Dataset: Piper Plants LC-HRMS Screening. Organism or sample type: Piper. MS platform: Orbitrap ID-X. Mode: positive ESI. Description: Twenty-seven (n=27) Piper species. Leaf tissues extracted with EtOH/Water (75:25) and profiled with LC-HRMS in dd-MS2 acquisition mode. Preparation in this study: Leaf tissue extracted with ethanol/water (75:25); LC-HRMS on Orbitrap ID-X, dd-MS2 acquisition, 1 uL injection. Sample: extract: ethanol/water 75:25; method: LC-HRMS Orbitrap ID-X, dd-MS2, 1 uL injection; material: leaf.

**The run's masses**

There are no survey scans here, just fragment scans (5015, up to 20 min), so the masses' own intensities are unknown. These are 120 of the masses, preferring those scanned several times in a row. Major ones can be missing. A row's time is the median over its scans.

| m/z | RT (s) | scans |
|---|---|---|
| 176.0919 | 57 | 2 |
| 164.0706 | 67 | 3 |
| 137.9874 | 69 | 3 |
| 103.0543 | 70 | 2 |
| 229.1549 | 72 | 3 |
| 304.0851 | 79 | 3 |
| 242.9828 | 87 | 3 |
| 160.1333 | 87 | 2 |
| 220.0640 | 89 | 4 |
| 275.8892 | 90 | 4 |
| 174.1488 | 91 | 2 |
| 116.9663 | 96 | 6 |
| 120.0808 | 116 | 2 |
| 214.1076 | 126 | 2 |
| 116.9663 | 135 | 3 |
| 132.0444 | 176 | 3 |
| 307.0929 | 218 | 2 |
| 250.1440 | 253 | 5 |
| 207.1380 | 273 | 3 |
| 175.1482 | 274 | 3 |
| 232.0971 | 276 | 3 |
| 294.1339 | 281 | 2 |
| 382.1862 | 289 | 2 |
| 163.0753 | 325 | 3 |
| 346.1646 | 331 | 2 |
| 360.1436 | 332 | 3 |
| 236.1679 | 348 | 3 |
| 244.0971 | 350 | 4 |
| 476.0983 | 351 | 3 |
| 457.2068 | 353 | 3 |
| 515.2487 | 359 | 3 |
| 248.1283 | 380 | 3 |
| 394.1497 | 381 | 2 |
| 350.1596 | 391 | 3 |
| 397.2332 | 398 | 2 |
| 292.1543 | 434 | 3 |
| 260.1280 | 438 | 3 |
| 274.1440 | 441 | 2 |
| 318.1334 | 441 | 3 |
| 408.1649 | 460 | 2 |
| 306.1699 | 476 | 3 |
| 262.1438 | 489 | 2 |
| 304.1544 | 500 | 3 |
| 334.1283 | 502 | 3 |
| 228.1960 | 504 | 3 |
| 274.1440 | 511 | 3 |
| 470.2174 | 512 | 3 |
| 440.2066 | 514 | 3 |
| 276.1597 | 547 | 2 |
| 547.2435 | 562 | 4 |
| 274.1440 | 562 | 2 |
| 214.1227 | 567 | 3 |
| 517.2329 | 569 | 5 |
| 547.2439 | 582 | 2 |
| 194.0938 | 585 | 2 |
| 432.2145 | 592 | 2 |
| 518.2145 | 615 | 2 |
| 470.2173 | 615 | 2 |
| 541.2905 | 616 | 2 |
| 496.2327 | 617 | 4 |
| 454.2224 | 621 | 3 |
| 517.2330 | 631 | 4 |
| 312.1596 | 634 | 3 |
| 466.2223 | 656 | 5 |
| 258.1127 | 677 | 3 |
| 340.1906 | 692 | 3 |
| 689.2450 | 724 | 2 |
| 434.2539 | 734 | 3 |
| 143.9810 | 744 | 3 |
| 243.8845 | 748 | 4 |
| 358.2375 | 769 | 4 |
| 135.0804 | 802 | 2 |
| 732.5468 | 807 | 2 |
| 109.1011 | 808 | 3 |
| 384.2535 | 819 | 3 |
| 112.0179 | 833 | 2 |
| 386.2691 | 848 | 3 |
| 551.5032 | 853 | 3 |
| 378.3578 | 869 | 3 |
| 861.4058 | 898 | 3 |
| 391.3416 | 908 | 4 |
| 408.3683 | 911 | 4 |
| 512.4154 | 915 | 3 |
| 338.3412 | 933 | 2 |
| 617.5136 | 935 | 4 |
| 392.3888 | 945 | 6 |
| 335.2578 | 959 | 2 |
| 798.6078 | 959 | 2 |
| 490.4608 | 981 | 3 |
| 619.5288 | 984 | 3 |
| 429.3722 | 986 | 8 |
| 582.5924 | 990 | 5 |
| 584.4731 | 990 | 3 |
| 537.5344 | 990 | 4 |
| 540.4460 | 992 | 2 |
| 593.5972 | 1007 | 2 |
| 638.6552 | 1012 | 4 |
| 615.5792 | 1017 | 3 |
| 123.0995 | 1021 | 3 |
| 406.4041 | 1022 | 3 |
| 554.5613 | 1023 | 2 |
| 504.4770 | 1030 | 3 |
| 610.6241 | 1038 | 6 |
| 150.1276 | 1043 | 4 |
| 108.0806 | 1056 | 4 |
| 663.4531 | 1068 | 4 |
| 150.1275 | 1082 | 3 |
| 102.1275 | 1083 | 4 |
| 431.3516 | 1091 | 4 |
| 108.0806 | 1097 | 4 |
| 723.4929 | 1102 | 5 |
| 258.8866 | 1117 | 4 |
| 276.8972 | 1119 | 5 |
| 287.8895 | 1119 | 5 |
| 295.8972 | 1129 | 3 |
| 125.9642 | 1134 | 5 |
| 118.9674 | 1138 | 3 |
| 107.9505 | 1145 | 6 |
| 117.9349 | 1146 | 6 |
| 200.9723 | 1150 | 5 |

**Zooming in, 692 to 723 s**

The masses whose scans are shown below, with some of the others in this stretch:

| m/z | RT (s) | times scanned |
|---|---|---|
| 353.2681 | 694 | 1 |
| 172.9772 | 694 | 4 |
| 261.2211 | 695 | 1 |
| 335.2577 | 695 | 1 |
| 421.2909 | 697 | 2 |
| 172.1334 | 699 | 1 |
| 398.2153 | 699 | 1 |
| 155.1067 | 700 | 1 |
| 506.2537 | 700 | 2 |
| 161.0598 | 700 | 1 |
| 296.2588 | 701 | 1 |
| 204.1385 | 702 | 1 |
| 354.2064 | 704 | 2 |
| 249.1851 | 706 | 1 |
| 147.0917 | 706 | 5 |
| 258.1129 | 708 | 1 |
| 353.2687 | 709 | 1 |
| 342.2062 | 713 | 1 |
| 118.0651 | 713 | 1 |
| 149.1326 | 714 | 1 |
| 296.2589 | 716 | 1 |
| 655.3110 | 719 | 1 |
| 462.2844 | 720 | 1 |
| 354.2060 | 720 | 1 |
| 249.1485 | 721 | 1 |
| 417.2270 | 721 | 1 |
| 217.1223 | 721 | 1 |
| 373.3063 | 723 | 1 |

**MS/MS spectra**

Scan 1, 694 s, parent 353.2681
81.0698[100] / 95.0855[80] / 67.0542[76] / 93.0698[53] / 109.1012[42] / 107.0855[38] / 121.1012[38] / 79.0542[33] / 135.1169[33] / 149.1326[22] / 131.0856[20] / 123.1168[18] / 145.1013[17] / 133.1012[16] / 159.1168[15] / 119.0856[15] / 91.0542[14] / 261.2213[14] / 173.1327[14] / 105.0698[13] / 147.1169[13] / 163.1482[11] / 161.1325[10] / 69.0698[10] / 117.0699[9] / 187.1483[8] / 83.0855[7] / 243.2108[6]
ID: Lipid MG 18:3 (C21H36O4, [M+H]+); chains and positions are not fixed.
Annotated peaks: 67.0542 C5H7+; 69.0698 C5H9+; 79.0542 C6H7+; 81.0698 C6H9+; 83.0855 C6H11+; 91.0542 C7H7+; 93.0698 C7H9+; 95.0855 C7H11+; 105.0698 C8H9+; 107.0855 C8H11+; 109.1012 C8H13+; 117.0699 C9H9+; 119.0856 C9H11+; 121.1012 C9H13+; 123.1168 C9H15+; 131.0856 C10H11+; 133.1012 C10H13+; 135.1169 C10H15+; 145.1013 C11H13+; 147.1169 C11H15+; 149.1326 C11H17+; 159.1168 C12H15+; 161.1325 C12H17+; 163.1482 C12H19+; 173.1327 C13H17+; 187.1483 C14H19+; 243.2108 C18H27+; 261.2213 C18H29O+ (loss of C3H8O3)

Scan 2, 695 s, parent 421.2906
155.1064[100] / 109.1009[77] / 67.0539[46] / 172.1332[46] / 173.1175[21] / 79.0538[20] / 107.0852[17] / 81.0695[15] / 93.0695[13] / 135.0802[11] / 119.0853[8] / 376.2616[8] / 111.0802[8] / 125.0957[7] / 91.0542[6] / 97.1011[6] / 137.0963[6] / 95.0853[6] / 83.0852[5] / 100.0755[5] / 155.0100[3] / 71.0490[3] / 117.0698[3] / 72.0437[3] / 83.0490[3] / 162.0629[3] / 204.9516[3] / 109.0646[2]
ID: Ranked ion formulas (unconfirmed): C20H41N2O7+ 0.55. If C20H41N2O7+: fragment formulas: 173.1175 C9H17O3+, 172.1332 C9H18NO2+, 155.1064 C9H15O2+, 137.0963 C9H13O+, 135.0802 C9H11O+, 125.0957 C8H13O+, 119.0853 C9H11+, 111.0802 C7H11O+, 109.1009 C8H13+, 107.0852 C8H11+, 100.0755 C5H10NO+, 97.1011 C7H13+, 95.0853 C7H11+, 93.0695 C7H9+, 91.0542 C7H7+, 83.0852 C6H11+, 81.0695 C6H9+, 79.0538 C6H7+, 67.0539 C5H7+. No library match.

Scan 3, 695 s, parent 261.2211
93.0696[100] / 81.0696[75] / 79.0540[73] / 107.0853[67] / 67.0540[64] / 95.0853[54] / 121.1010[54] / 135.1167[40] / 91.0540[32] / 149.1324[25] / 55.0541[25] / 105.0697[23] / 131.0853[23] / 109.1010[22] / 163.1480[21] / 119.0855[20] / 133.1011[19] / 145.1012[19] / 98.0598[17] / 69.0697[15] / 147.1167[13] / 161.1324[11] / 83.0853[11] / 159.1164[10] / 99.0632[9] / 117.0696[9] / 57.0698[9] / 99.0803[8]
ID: Ion formula C18H29O+; adduct and structure open.
Annotated peaks: 55.0541 C4H7+; 57.0698 C4H9+; 67.0540 C5H7+; 69.0697 C5H9+; 79.0540 C6H7+; 81.0696 C6H9+; 83.0853 C6H11+; 91.0540 C7H7+; 93.0696 C7H9+; 95.0853 C7H11+; 99.0803 C6H11O+; 105.0697 C8H9+; 107.0853 C8H11+; 109.1010 C8H13+; 117.0696 C9H9+; 119.0855 C9H11+; 121.1010 C9H13+; 131.0853 C10H11+; 133.1011 C10H13+; 135.1167 C10H15+; 145.1012 C11H13+; 147.1167 C11H15+; 149.1324 C11H17+; 159.1164 C12H15+; 161.1324 C12H17+; 163.1480 C12H19+ (loss of C6H10O)

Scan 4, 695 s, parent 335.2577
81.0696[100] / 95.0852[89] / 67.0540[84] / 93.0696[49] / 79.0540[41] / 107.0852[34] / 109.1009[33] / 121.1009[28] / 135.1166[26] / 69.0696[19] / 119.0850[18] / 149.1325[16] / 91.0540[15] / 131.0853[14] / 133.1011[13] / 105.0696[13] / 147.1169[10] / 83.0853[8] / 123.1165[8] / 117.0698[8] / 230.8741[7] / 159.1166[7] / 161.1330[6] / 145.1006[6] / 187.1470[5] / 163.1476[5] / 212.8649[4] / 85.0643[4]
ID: Comes out with scan 1, and together they fit one molecule, C21H36O4, as [M+H]+ there and [M+H-H2O]+ here. The ion is then C21H35O3+.
Annotated peaks: 67.0540 C5H7+; 69.0696 C5H9+; 79.0540 C6H7+; 81.0696 C6H9+; 83.0853 C6H11+; 85.0643 C5H9O+; 91.0540 C7H7+; 93.0696 C7H9+; 95.0852 C7H11+; 105.0696 C8H9+; 107.0852 C8H11+; 109.1009 C8H13+; 117.0698 C9H9+; 119.0850 C9H11+; 121.1009 C9H13+; 123.1165 C9H15+; 131.0853 C10H11+; 133.1011 C10H13+; 135.1166 C10H15+; 145.1006 C11H13+; 147.1169 C11H15+; 149.1325 C11H17+; 159.1166 C12H15+; 161.1330 C12H17+; 163.1476 C12H19+; 187.1470 C14H19+

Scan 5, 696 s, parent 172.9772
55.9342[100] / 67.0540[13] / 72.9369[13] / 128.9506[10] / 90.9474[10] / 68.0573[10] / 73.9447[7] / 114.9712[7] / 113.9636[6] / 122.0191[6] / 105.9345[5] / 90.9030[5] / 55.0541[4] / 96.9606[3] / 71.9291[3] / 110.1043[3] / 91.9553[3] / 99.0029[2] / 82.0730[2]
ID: Reads as inorganic or metal-containing ion.

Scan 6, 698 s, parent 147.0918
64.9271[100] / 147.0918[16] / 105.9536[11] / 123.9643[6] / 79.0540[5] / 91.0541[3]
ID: Ion formula C9H11N2+; adduct and structure open. A better scan would help confirm this. Some main peaks are unassigned, so the spectrum may be mixed.

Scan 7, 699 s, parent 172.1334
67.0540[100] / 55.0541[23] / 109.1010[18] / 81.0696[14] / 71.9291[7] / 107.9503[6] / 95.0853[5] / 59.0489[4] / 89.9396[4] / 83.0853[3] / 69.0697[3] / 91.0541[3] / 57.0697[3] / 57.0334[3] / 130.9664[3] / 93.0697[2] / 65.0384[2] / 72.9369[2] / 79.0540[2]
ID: Ion formula C9H18NO2+; adduct and structure open.
Annotated peaks: 55.0541 C4H7+; 67.0540 C5H7+; 81.0696 C6H9+ (loss of C3H9NO2); 95.0853 C7H11+ (loss of C2H7NO2); 109.1010 C8H13+ (loss of CH5NO2)

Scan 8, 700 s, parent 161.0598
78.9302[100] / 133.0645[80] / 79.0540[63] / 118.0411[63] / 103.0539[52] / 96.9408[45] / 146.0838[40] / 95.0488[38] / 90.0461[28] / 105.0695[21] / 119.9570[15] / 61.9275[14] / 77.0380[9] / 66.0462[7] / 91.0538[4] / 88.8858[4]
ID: Ion formula C10H9O2+; adduct and structure open. Class: Cinnamic acids and derivatives. May be an in-source fragment.
Annotated peaks: 77.0380 C6H5+ (loss of C4H4O2); 79.0540 C6H7+ (loss of C4H2O2); 90.0461 C7H6+•; 91.0538 C7H7+ (loss of C3H2O2); 95.0488 C6H7O+ (loss of C4H2O); 103.0539 C8H7+ (loss of C2H2O2); 105.0695 C8H9+ (loss of C2O2); 118.0411 C8H6O+•; 133.0645 C9H9O+ (loss of CO)

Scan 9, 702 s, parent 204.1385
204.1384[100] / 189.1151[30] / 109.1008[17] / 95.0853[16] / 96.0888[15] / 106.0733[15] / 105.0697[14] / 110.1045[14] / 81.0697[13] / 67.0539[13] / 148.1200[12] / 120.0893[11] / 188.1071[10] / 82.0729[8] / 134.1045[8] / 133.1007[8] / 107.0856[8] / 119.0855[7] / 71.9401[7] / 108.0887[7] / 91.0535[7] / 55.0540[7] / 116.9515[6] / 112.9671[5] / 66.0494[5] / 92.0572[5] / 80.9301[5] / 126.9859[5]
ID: Ion formula C13H18NO+; adduct and structure open.
Annotated peaks: 55.0540 C4H7+; 67.0539 C5H7+; 81.0697 C6H9+; 91.0535 C7H7+; 95.0853 C7H11+; 105.0697 C8H9+ (loss of C5H9NO); 107.0856 C8H11+ (loss of C5H7NO); 109.1008 C8H13+ (loss of C5H5NO); 119.0855 C9H11+ (loss of C4H7NO); 133.1007 C10H13+ (loss of C3H5NO); 188.1071 C12H14NO+ (loss of CH4); 189.1151 C12H15NO+•; 204.1384 precursor

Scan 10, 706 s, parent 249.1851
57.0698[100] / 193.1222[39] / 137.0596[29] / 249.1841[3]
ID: Ion formula C16H25O2+; adduct and structure open.
Annotated peaks: 57.0698 C4H9+; 137.0596 C8H9O2+; 193.1222 C12H17O2+ (loss of C4H8); 249.1841 precursor

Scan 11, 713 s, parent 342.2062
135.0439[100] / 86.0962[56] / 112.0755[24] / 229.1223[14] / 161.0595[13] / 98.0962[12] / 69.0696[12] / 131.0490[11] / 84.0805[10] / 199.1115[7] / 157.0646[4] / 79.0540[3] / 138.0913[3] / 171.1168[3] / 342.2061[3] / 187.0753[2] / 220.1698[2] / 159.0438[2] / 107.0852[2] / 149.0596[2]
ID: Putatively Pipernonaline (C21H27NO3, [M+H]+): O=C(C=CCCCCC=Cc1ccc2c(c1)OCO2)N1CCCCC1. Class: Organoheterocyclic compounds > Benzodioxoles.
Annotated peaks: 69.0696 C5H9+; 79.0540 C6H7+; 84.0805 C5H10N+ tetrahydropyridinium (piperidine type); 86.0962 C5H12N+ (piece *N1CCCCC1); 98.0962 C6H12N+; 107.0852 C8H11+; 112.0755 C6H10NO+ (piece *C(=O)N1CCCCC1); 131.0490 C9H7O+; 135.0439 C8H7O2+; 138.0913 C8H12NO+ (piece *C=CC(=O)N1CCCCC1); 149.0596 C9H9O2+ (piece *C=Cc1ccc2c(c1)OCO2); 157.0646 C11H9O+; 159.0438 C10H7O2+; 161.0595 C10H9O2+ (piece *CC=Cc1ccc2c(c1)OCO2); 171.1168 C13H15+; 187.0753 C12H11O2+; 199.1115 C14H15O+; 220.1698 C14H22NO+ (piece *C=CCCCCC=CC(=O)N1CCCCC1); 229.1223 C15H17O2+ (piece *C=CCCCCC=Cc1ccc2c(c1)OCO2); 342.2061 precursor

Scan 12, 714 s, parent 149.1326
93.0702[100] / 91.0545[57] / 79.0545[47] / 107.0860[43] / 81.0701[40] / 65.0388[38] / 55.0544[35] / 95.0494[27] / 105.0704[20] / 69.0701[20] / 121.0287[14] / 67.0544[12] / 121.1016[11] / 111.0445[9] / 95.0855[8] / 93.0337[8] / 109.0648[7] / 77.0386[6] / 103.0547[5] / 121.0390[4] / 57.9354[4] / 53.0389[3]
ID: Ion formula C11H17+; adduct and structure open.
Annotated peaks: 55.0544 C4H7+ (loss of C7H10); 65.0388 C5H5+ (loss of C6H12); 67.0544 C5H7+ (loss of C6H10); 69.0701 C5H9+ (loss of C6H8); 77.0386 C6H5+ (loss of C5H12); 79.0545 C6H7+ (loss of C5H10); 81.0701 C6H9+ (loss of C5H8); 91.0545 C7H7+ (loss of C4H10); 93.0702 C7H9+ (loss of C4H8); 95.0855 C7H11+ (loss of C4H6); 105.0704 C8H9+ (loss of C3H8); 107.0860 C8H11+ (loss of C3H6); 121.1016 C9H13+ (loss of C2H4)

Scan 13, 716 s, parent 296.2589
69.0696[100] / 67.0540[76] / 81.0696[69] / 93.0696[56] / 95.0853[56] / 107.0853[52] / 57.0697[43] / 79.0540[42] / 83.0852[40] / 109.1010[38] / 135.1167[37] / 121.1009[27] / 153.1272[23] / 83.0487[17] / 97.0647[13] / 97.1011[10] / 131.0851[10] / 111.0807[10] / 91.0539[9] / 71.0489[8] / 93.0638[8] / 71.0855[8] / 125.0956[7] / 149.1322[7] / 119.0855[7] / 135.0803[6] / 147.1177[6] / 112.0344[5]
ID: Ion formula C18H34NO2+; adduct and structure open.
Annotated peaks: 57.0697 C4H9+; 67.0540 C5H7+; 69.0696 C5H9+; 71.0489 C4H7O+; 71.0855 C5H11+; 79.0540 C6H7+; 81.0696 C6H9+; 83.0487 C5H7O+; 83.0852 C6H11+; 91.0539 C7H7+; 93.0696 C7H9+; 95.0853 C7H11+; 97.0647 C6H9O+; 97.1011 C7H13+; 107.0853 C8H11+; 109.1010 C8H13+; 111.0807 C7H11O+; 119.0855 C9H11+; 121.1009 C9H13+; 125.0956 C8H13O+; 131.0851 C10H11+; 135.0803 C9H11O+; 135.1167 C10H15+; 149.1322 C11H17+; 153.1272 C10H17O+

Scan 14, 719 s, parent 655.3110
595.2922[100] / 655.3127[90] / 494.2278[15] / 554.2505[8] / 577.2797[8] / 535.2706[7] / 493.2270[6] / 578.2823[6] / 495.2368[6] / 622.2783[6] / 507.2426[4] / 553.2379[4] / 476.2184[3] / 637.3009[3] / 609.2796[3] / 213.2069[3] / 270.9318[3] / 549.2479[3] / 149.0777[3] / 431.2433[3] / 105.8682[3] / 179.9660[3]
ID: Ion formula C37H43N4O7+; adduct and structure open. A better scan would help confirm this.

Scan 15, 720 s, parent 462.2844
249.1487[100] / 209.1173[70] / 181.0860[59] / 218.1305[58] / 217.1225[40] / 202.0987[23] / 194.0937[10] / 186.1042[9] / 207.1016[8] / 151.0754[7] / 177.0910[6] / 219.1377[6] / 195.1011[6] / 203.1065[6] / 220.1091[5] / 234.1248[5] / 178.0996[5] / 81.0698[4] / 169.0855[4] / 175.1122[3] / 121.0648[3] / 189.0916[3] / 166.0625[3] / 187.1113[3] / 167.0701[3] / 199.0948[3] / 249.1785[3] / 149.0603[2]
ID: Tentative composition C26H40NO6+.
Annotated peaks: 81.0698 C6H9+; 151.0754 C9H11O2+; 177.0910 C11H13O2+; 181.0860 C10H13O3+; 194.0937 C11H14O3+•; 195.1011 C11H15O3+; 202.0987 C13H14O2+•; 203.1065 C13H15O2+; 207.1016 C12H15O3+; 209.1173 C12H17O3+; 217.1225 C14H17O2+; 218.1305 C14H18O2+•; 219.1377 C14H19O2+; 249.1487 C15H21O3+

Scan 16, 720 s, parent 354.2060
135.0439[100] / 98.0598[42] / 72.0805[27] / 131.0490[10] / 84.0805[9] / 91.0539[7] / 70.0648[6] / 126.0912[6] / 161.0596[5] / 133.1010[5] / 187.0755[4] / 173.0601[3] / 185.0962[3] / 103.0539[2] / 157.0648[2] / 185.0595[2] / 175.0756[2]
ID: Ion formula C22H28NO3+; adduct and structure open. Class: Benzodioxoles.
Annotated peaks: 70.0648 C4H8N+; 72.0805 C4H10N+; 84.0805 C5H10N+; 91.0539 C7H7+; 98.0598 C5H8NO+; 126.0912 C7H12NO+; 131.0490 C9H7O+; 133.1010 C10H13+; 135.0439 C8H7O2+; 161.0596 C10H9O2+

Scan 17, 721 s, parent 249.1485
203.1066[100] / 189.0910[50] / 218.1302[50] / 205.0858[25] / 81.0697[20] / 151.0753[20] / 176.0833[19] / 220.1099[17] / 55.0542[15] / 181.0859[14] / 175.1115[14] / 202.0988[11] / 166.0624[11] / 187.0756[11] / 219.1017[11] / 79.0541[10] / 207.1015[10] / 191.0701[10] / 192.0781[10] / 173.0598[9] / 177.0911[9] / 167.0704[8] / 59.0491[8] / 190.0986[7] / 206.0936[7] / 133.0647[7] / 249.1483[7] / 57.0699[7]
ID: Ion formula C15H21O3+; adduct and structure open.
Annotated peaks: 55.0542 C4H7+; 57.0699 C4H9+; 59.0491 C3H7O+; 79.0541 C6H7+; 81.0697 C6H9+; 133.0647 C9H9O+; 151.0753 C9H11O2+ (loss of C6H10O); 166.0624 C9H10O3+•; 167.0704 C9H11O3+ (loss of C6H10); 175.1115 C12H15O+ (loss of C3H6O2); 176.0833 C11H12O2+•; 177.0911 C11H13O2+ (loss of C4H8O); 181.0859 C10H13O3+ (loss of C5H8); 187.0756 C12H11O2+; 189.0910 C12H13O2+ (loss of C3H8O); 191.0701 C11H11O3+ (loss of C4H10); 202.0988 C13H14O2+•; 203.1066 C13H15O2+ (loss of C2H6O); 205.0858 C12H13O3+ (loss of C3H8); 207.1015 C12H15O3+ (loss of C3H6); 218.1302 C14H18O2+•; 219.1017 C13H15O3+ (loss of C2H6); 220.1099 C13H16O3+•; 249.1483 precursor

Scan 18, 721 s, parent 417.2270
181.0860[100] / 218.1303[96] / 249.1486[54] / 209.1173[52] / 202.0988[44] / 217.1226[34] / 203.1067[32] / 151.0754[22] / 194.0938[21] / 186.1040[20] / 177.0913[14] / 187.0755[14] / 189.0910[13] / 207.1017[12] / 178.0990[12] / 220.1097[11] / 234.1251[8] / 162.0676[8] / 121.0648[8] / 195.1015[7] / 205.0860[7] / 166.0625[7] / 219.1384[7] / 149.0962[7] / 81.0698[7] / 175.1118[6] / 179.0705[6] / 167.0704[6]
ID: Ion formula C24H33O6+; adduct and structure open.
Annotated peaks: 81.0698 C6H9+; 121.0648 C8H9O+; 149.0962 C10H13O+; 151.0754 C9H11O2+; 167.0704 C9H11O3+; 175.1118 C12H15O+; 177.0913 C11H13O2+; 178.0990 C11H14O2+•; 179.0705 C10H11O3+; 181.0860 C10H13O3+; 186.1040 C13H14O+•; 187.0755 C12H11O2+; 189.0910 C12H13O2+; 194.0938 C11H14O3+•; 195.1015 C11H15O3+; 202.0988 C13H14O2+•; 203.1067 C13H15O2+; 205.0860 C12H13O3+; 207.1017 C12H15O3+; 209.1173 C12H17O3+; 217.1226 C14H17O2+; 218.1303 C14H18O2+•; 219.1384 C14H19O2+; 220.1097 C13H16O3+•; 249.1486 C15H21O3+

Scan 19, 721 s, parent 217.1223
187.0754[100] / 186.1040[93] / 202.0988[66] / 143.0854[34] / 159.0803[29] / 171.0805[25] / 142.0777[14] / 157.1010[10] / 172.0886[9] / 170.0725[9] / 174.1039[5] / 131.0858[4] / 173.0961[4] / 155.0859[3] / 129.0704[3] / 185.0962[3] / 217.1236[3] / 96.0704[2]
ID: Ion formula C14H17O2+; adduct and structure open.
Annotated peaks: 131.0858 C10H11+ (loss of C4H6O2); 142.0777 C11H10+•; 143.0854 C11H11+ (loss of C3H6O2); 157.1010 C12H13+ (loss of C2H4O2); 159.0803 C11H11O+ (loss of C3H6O); 171.0805 C12H11O+ (loss of C2H6O); 186.1040 C13H14O+•; 187.0754 C12H11O2+ (loss of C2H6); 202.0988 C13H14O2+•; 217.1236 precursor

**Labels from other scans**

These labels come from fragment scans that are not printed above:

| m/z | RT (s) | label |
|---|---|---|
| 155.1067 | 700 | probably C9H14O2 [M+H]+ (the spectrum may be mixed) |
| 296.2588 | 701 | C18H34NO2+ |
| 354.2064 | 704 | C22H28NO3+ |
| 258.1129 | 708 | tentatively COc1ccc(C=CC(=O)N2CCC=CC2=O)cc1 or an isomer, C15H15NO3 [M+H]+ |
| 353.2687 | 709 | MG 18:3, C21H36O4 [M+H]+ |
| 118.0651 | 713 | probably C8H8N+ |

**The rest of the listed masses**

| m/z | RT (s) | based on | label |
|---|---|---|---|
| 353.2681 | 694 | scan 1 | MG 18:3, C21H36O4 [M+H]+ |
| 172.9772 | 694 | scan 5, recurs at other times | probably an inorganic or metal-containing ion (perhaps background, or a peak's tail) |
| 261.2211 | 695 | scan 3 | C18H29O+ |
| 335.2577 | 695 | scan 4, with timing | probably [M+H-H2O]+ of the molecule that gives 353.2681 (MG 18:3) |
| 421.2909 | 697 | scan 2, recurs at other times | not assigned (perhaps background, or a peak's tail) |
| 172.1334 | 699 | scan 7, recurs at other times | C9H18NO2+ (perhaps background, or a peak's tail) |
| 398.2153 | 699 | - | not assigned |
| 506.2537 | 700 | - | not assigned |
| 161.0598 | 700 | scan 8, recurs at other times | C10H9O2+ (perhaps background, or a peak's tail) |
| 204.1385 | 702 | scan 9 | C13H18NO+ |
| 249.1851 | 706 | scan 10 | C16H25O2+ |
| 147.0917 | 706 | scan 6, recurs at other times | probably C9H11N2+ (the spectrum may be mixed) (perhaps background, or a peak's tail) |
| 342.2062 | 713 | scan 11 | putatively Pipernonaline, C21H27NO3 [M+H]+ |
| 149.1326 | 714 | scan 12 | C11H17+ |
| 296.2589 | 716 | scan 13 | C18H34NO2+ |
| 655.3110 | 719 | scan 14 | probably C37H43N4O7+ |
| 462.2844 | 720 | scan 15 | tentatively C26H40NO6+ |
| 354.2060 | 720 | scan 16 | C22H28NO3+ |
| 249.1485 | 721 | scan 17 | C15H21O3+ |
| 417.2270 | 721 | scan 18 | C24H33O6+ |
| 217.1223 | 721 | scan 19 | C14H17O2+ |
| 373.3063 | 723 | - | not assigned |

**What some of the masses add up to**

- At 694 s, 2 masses probably come from one molecule, MG 18:3 (C21H36O4): 353.2681 [M+H]+ and 335.2577 [M+H-H2O]+.